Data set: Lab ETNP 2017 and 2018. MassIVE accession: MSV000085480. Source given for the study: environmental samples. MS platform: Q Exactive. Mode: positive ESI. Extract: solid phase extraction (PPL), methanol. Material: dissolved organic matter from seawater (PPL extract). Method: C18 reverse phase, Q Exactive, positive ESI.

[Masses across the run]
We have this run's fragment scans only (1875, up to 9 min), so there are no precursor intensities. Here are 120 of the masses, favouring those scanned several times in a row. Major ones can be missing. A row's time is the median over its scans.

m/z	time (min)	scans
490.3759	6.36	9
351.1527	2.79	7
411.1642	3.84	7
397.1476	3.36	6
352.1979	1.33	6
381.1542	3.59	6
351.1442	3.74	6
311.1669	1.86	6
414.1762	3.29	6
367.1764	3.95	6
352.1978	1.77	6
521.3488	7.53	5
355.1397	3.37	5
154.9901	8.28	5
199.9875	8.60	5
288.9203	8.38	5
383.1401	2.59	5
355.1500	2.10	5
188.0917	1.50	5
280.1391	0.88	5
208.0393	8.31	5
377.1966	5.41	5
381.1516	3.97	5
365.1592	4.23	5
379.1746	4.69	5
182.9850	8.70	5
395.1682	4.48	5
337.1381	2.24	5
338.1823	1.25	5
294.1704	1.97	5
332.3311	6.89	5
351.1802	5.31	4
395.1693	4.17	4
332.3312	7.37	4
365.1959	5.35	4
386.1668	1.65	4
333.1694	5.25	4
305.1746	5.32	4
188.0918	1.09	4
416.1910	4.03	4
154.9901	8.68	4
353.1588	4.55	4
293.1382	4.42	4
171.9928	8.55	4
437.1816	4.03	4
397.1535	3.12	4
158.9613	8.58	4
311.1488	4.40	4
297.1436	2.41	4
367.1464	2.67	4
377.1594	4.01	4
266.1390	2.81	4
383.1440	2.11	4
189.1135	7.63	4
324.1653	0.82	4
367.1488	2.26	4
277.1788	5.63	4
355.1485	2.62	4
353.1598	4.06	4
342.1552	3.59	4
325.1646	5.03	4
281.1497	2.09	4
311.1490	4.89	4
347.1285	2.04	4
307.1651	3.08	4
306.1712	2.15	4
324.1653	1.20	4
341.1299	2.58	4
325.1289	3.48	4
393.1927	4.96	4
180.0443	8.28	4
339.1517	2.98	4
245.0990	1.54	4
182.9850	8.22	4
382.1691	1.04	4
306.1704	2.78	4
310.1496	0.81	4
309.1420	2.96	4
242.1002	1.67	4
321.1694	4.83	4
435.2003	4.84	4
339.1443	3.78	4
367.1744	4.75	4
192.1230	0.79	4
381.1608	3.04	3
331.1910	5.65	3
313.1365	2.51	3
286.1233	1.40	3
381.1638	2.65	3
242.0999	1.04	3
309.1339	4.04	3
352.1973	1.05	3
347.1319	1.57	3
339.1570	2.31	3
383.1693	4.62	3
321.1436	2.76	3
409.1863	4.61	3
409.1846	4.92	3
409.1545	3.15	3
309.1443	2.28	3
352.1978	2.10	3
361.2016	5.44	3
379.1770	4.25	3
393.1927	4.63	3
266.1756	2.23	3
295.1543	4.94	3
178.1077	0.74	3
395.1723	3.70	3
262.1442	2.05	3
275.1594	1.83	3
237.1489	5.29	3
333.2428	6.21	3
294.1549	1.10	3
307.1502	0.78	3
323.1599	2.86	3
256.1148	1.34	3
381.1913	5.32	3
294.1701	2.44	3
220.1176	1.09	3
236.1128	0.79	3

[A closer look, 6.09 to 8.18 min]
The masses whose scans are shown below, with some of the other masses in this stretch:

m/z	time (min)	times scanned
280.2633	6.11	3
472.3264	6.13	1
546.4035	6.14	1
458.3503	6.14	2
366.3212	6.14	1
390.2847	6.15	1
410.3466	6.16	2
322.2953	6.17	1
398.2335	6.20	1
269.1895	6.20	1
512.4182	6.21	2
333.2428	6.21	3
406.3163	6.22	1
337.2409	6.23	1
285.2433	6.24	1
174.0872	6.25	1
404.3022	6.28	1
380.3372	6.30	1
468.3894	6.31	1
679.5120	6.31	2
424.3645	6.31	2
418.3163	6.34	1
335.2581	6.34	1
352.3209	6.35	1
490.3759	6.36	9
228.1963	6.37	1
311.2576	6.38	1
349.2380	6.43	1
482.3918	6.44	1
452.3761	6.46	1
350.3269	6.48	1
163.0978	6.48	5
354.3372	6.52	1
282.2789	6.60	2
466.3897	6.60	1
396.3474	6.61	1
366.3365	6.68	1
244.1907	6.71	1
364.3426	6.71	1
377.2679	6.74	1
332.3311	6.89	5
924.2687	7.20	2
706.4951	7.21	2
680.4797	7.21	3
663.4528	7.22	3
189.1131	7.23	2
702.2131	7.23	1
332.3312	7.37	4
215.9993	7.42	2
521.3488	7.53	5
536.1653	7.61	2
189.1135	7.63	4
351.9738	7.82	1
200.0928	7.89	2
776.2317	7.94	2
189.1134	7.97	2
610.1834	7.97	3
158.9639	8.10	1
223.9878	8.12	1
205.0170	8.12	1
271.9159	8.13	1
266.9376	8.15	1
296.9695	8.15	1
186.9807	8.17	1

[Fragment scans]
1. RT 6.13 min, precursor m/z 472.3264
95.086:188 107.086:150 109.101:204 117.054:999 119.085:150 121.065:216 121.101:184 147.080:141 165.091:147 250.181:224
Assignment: C25H46NO7+; most likely C25H42O7 as [M+NH4]+. No structure assigned.
Peak formulas, by exact mass: 95.086 = C7H11+ | 107.086 = C8H11+ | 109.101 = C8H13+ | 117.054 = C5H9O3+ | 119.085 = C9H11+ | 121.065 = C8H9O+ | 121.101 = C9H13+ | 147.080 = C10H11O+ | 165.091 = C10H13O2+

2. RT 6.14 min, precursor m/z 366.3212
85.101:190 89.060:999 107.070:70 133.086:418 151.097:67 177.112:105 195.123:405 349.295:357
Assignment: C19H44NO5+; most likely C19H40O5 as [M+NH4]+. No structure assigned.
Ranked candidates for C19H40O5 [M+NH4]+: 2-[2-[2-(2-undecoxyethoxy)ethoxy]ethoxy]ethanol, CCCCCCCCCCCOCCOCCOCCOCCO, p=49% | none of these, p=51%
Peak formulas, by exact mass: 85.101 = C6H13+ | 107.070 = C4H11O3+ | 151.097 = C6H15O4+ | 195.123 = C8H19O5+ | 349.295 = C19H41O5+ (loss of NH3)

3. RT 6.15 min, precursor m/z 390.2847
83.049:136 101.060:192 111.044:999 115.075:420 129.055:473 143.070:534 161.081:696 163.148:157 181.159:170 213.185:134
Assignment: C20H40NO6+; most likely C20H36O6 as [M+NH4]+. No structure assigned.
Peak formulas, by exact mass: 83.049 = C5H7O+ | 101.060 = C5H9O2+ | 111.044 = C6H7O2+ | 115.075 = C6H11O2+ | 129.055 = C6H9O3+ | 143.070 = C7H11O3+ | 161.081 = C7H13O4+ | 163.148 = C12H19+ | 181.159 = C12H21O+ | 213.185 = C13H25O2+

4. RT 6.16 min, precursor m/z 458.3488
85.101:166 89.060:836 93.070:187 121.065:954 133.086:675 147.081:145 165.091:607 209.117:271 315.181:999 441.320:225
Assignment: Composition C25H48NO6+; not identified further. Likely class: Benzene and substituted derivatives.
Peak formulas, by exact mass: 85.101 = C6H13+ | 93.070 = C7H9+ | 121.065 = C8H9O+ | 147.081 = C10H11O+ | 165.091 = C10H13O2+ | 209.117 = C12H17O3+ | 315.181 = C16H27O6+ | 441.320 = C25H45O6+ (loss of NH3)

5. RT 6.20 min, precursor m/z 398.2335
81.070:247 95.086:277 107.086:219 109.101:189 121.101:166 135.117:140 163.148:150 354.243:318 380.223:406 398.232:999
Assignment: Composition C24H32NO4+; not identified further.
Peak formulas, by exact mass: 81.070 = C6H9+ | 95.086 = C7H11+ | 107.086 = C8H11+ | 109.101 = C8H13+ | 121.101 = C9H13+ | 135.117 = C10H15+ | 163.148 = C12H19+ | 354.243 = C23H32NO2+ (loss of CO2) | 380.223 = C24H30NO3+ (loss of H2O) | 398.232 = C24H32NO4+ precursor

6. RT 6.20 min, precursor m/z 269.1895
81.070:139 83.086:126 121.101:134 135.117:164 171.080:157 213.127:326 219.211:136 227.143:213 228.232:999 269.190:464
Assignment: Tentative composition C19H25O+. This spectrum alone may not be enough to confirm it.
Peak formulas, by exact mass: 81.070 = C6H9+ | 83.086 = C6H11+ | 121.101 = C9H13+ | 135.117 = C10H15+ | 171.080 = C12H11O+ (loss of C7H14) | 213.127 = C15H17O+ (loss of C4H8) | 227.143 = C16H19O+ (loss of C3H6) | 269.190 = C19H25O+ precursor

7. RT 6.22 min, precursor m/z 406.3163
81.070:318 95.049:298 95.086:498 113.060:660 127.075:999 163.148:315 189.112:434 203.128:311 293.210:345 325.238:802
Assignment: C21H44NO6+; most likely C21H40O6 as [M+NH4]+. No structure assigned.
Peak formulas, by exact mass: 81.070 = C6H9+ | 95.049 = C6H7O+ | 95.086 = C7H11+ | 113.060 = C6H9O2+ | 127.075 = C7H11O2+ | 163.148 = C12H19+ | 189.112 = C9H17O4+ | 203.128 = C10H19O4+ | 293.210 = C18H29O3+ | 325.238 = C19H33O4+

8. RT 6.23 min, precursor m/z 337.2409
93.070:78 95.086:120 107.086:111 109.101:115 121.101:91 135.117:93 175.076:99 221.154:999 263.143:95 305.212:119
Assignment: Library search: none. Formula: undetermined. Fragments with one fitting formula: 135.117 C10H15+, 121.101 C9H13+, 109.101 C8H13+, 107.086 C8H11+, 95.086 C7H11+, 93.070 C7H9+.

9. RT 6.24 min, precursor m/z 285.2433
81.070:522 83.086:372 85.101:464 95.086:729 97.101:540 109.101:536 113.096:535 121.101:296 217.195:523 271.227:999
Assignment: C17H33O3+; most likely C17H32O3 as [M+H]+. No structure assigned.
Ranked candidates for C17H32O3 [M+H]+: methyl 12-oxohexadecanoate, CCCCC(=O)CCCCCCCCCCC(=O)OC, p=10% | methyl 11-oxohexadecanoate, CCCCCC(=O)CCCCCCCCCC(=O)OC, p=3% | none of these, p=87%
Peak formulas, by exact mass: 81.070 = C6H9+ | 83.086 = C6H11+ | 85.101 = C6H13+ | 95.086 = C7H11+ | 97.101 = C7H13+ | 109.101 = C8H13+ | 113.096 = C7H13O+ | 121.101 = C9H13+ | 217.195 = C16H25+ | 271.227 = C16H31O3+ (loss of CH2)

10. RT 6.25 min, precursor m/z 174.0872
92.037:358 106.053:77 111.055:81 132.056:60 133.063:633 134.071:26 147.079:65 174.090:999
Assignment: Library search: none. Formula: undetermined. Fragments with one fitting formula: 111.055 C5H7N2O+.

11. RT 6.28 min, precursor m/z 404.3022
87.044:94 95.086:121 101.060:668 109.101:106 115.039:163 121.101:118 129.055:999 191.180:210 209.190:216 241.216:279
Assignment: C21H42NO6+; most likely C21H38O6 as [M+NH4]+. No structure assigned. Likely class: Fatty Acyls.
Peak formulas, by exact mass: 87.044 = C4H7O2+ | 95.086 = C7H11+ | 101.060 = C5H9O2+ | 109.101 = C8H13+ | 115.039 = C5H7O3+ | 121.101 = C9H13+ | 129.055 = C6H9O3+ | 191.180 = C14H23+ | 209.190 = C14H25O+ | 241.216 = C15H29O2+

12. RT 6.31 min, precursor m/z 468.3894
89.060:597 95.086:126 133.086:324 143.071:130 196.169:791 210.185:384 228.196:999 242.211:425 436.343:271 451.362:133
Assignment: Composition C24H54NO7+; not identified further. Likely class: Organooxygen compounds.
Peak formulas, by exact mass: 95.086 = C7H11+ | 143.071 = C7H11O3+ | 196.169 = C12H22NO+ | 210.185 = C13H24NO+ | 228.196 = C13H26NO2+ | 242.211 = C14H28NO2+ | 451.362 = C24H51O7+ (loss of NH3)

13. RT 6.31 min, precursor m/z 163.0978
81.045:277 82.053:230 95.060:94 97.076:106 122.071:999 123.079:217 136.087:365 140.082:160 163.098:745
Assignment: Composition C8H11N4+; not identified further.
Peak formulas, by exact mass: 81.045 = C4H5N2+ (loss of C4H6N2) | 95.060 = C5H7N2+ (loss of C3H4N2) | 97.076 = C5H9N2+ (loss of C3H2N2) | 122.071 = C6H8N3+ (loss of C2H3N) | 123.079 = C6H9N3+• | 136.087 = C7H10N3+ (loss of HCN) | 163.098 = C8H11N4+ precursor

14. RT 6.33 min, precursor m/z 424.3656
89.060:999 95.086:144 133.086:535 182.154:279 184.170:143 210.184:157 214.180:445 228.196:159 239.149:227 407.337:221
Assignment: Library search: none. Formula: undetermined. Fragments with one fitting formula: 133.086 C6H13O3+, 95.086 C7H11+, 89.060 C4H9O2+. Commonly read as 133.086 (polyethylene glycol unit), 89.060 (polyethylene glycol unit), though other structures fit.

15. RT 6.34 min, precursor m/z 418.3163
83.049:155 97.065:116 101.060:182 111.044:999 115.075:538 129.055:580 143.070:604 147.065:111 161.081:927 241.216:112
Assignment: C22H44NO6+; most likely C22H40O6 as [M+NH4]+. No structure assigned.
Peak formulas, by exact mass: 83.049 = C5H7O+ | 97.065 = C6H9O+ | 101.060 = C5H9O2+ | 111.044 = C6H7O2+ | 115.075 = C6H11O2+ | 129.055 = C6H9O3+ | 143.070 = C7H11O3+ | 147.065 = C6H11O4+ | 161.081 = C7H13O4+ | 241.216 = C15H29O2+

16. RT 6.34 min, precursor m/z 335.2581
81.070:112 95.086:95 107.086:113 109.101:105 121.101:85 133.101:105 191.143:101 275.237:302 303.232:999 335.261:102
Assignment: C21H35O3+; most likely C21H34O3 as [M+H]+. No structure assigned.
Peak formulas, by exact mass: 81.070 = C6H9+ | 95.086 = C7H11+ | 107.086 = C8H11+ | 109.101 = C8H13+ | 121.101 = C9H13+ | 133.101 = C10H13+ | 191.143 = C13H19O+ | 275.237 = C19H31O+ (loss of C2H4O2) | 303.232 = C20H31O2+ (loss of CH4O) | 335.261 = C21H35O3+ precursor

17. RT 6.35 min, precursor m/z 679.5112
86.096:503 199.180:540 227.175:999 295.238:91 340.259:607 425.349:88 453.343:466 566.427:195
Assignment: Composition C36H67N6O6+; not identified further.
Peak formulas, by exact mass: 86.096 = C5H12N+ | 199.180 = C11H23N2O+ | 227.175 = C12H23N2O2+ | 295.238 = C17H31N2O2+ | 340.259 = C18H34N3O3+ | 425.349 = C23H45N4O3+ | 453.343 = C24H45N4O4+ | 566.427 = C30H56N5O5+

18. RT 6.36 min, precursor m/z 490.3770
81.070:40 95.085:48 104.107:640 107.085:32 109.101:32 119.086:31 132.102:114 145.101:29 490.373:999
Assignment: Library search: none. Formula: undetermined. Fragments with one fitting formula: 132.102 C6H14NO2+, 104.107 C5H14NO+, 95.085 C7H11+, 81.070 C6H9+. Commonly read as 104.107 (choline), though other structures fit.

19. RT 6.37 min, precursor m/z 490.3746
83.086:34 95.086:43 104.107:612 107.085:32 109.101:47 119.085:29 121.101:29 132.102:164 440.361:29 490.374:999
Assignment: [M+H]+ of C26H51NO7; probably LDGCC 16:0, CCCCCCCCCCCCCCCC(=O)OCC(O)COC(OCC[N+](C)(C)C)C(=O)[O-] or a near isomer.
Peak formulas, by exact mass: 83.086 = C6H11+ | 95.086 = C7H11+ | 104.107 = C5H14NO+ | 107.085 = C8H11+ | 109.101 = C8H13+ | 119.085 = C9H11+ | 121.101 = C9H13+ | 132.102 = C6H14NO2+ | 490.374 = C26H52NO7+ precursor

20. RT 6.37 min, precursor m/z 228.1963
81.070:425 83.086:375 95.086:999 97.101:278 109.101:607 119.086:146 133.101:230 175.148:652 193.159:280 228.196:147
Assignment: Composition C13H26NO2+; not identified further.
Peak formulas, by exact mass: 81.070 = C6H9+ | 83.086 = C6H11+ | 95.086 = C7H11+ | 97.101 = C7H13+ | 109.101 = C8H13+ | 119.086 = C9H11+ | 133.101 = C10H13+ | 175.148 = C13H19+ (loss of 2 H2O + NH3) | 193.159 = C13H21O+ (loss of H2O + NH3) | 228.196 = C13H26NO2+ precursor

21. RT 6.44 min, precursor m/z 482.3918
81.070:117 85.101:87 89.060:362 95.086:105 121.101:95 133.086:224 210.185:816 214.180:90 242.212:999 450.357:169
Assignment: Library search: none. Formula: undetermined. Fragments with one fitting formula: 133.086 C6H13O3+, 121.101 C9H13+, 95.086 C7H11+, 89.060 C4H9O2+, 85.101 C6H13+, 81.070 C6H9+. Commonly read as 133.086 (polyethylene glycol unit), 89.060 (polyethylene glycol unit), though other structures fit.

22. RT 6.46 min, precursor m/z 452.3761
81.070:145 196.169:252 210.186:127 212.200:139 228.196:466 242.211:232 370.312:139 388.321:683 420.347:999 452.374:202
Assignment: Composition C27H50NO4+; not identified further.
Peak formulas, by exact mass: 81.070 = C6H9+ | 196.169 = C12H22NO+ | 210.186 = C13H24NO+ | 212.200 = C13H26NO+ | 228.196 = C13H26NO2+ | 242.211 = C14H28NO2+ | 370.312 = C25H40NO+ | 388.321 = C25H42NO2+ | 420.347 = C26H46NO3+ (loss of CH4O) | 452.374 = C27H50NO4+ precursor

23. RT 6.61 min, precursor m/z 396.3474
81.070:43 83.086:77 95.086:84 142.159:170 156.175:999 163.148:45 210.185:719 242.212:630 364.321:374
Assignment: Composition C24H46NO3+; not identified further.
Peak formulas, by exact mass: 81.070 = C6H9+ | 83.086 = C6H11+ | 95.086 = C7H11+ | 142.159 = C9H20N+ | 156.175 = C10H22N+ | 163.148 = C12H19+ | 210.185 = C13H24NO+ | 242.212 = C14H28NO2+ | 364.321 = C23H42NO2+ (loss of CH4O)

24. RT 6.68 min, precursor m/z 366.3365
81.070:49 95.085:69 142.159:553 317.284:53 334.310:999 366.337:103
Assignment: Composition C23H44NO2+; not identified further.
Peak formulas, by exact mass: 81.070 = C6H9+ | 95.085 = C7H11+ | 142.159 = C9H20N+ | 317.284 = C22H37O+ | 334.310 = C22H40NO+ (loss of CH4O) | 366.337 = C23H44NO2+ precursor

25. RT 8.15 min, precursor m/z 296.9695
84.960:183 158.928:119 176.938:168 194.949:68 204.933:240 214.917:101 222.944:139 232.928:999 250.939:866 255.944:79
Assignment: Reads as inorganic or metal-containing ion.

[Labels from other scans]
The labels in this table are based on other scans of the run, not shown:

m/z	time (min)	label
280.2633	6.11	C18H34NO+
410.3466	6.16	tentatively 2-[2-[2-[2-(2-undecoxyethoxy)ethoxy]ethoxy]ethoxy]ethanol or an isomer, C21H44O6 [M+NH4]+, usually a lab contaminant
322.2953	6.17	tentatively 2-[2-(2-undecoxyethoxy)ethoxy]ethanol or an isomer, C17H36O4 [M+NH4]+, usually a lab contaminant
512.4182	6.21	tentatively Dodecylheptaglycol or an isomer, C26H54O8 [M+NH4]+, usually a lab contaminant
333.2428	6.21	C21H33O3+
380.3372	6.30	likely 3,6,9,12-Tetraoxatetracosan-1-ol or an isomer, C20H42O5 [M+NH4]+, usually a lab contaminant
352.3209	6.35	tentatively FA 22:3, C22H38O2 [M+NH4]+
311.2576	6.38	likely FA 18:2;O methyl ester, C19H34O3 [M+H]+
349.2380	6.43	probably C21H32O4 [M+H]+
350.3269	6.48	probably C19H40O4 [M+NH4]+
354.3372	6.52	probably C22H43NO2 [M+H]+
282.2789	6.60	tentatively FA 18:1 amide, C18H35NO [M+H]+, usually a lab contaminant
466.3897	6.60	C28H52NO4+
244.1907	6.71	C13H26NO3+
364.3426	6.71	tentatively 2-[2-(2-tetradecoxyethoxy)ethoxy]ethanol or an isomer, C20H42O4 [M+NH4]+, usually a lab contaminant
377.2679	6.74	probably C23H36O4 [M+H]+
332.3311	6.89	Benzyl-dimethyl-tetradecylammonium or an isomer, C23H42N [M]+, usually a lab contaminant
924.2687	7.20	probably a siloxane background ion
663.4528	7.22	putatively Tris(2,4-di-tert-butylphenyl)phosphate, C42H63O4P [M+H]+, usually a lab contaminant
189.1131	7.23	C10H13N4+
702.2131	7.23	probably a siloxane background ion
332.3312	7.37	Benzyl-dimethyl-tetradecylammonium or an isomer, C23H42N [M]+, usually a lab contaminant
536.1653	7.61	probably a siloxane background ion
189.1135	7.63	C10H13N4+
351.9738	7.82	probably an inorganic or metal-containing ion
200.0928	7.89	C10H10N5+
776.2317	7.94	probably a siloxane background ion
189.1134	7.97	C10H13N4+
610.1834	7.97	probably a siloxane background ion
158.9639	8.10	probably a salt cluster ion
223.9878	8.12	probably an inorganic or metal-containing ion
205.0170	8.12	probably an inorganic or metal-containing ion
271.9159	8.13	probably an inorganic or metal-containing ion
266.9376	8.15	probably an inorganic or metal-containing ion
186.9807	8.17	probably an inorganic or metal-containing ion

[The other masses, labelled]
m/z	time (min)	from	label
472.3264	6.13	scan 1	probably C25H42O7 [M+NH4]+
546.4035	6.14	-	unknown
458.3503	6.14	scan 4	C25H48NO6+
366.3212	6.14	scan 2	probably C19H40O5 [M+NH4]+, in a PEG-type series, so probably a contaminant
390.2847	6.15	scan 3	probably C20H36O6 [M+NH4]+
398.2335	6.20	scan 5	C24H32NO4+
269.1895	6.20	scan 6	tentatively C19H25O+
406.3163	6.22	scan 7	probably C21H40O6 [M+NH4]+
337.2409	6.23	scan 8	unknown
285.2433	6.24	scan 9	probably C17H32O3 [M+H]+
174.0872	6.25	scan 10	unknown
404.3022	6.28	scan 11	probably C21H38O6 [M+NH4]+
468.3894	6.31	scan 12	C24H54NO7+
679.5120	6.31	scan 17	C36H67N6O6+
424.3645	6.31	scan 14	unknown
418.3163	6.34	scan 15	probably C22H40O6 [M+NH4]+
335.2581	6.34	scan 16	probably C21H34O3 [M+H]+
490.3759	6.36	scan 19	likely LDGCC 16:0 or an isomer, C26H51NO7 [M+H]+
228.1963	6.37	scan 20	C13H26NO2+
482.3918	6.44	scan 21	unknown
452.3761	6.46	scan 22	C27H50NO4+
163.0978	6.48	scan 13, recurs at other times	C8H11N4+ (perhaps background, or a peak's tail)
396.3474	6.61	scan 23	C24H46NO3+
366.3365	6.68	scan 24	C23H44NO2+
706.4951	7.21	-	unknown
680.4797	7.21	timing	probably [M+NH4]+ of the molecule that gives 663.4528 (putatively Tris(2,4-di-tert-butylphenyl)phosphate), usually a lab contaminant
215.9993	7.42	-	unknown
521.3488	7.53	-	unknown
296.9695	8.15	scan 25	probably an inorganic or metal-containing ion

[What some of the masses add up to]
- At 7.22 min, 2 masses probably come from one molecule, putatively Tris(2,4-di-tert-butylphenyl)phosphate (C42H63O4P), usually a lab contaminant: 663.4528 [M+H]+ and 680.4797 [M+NH4]+.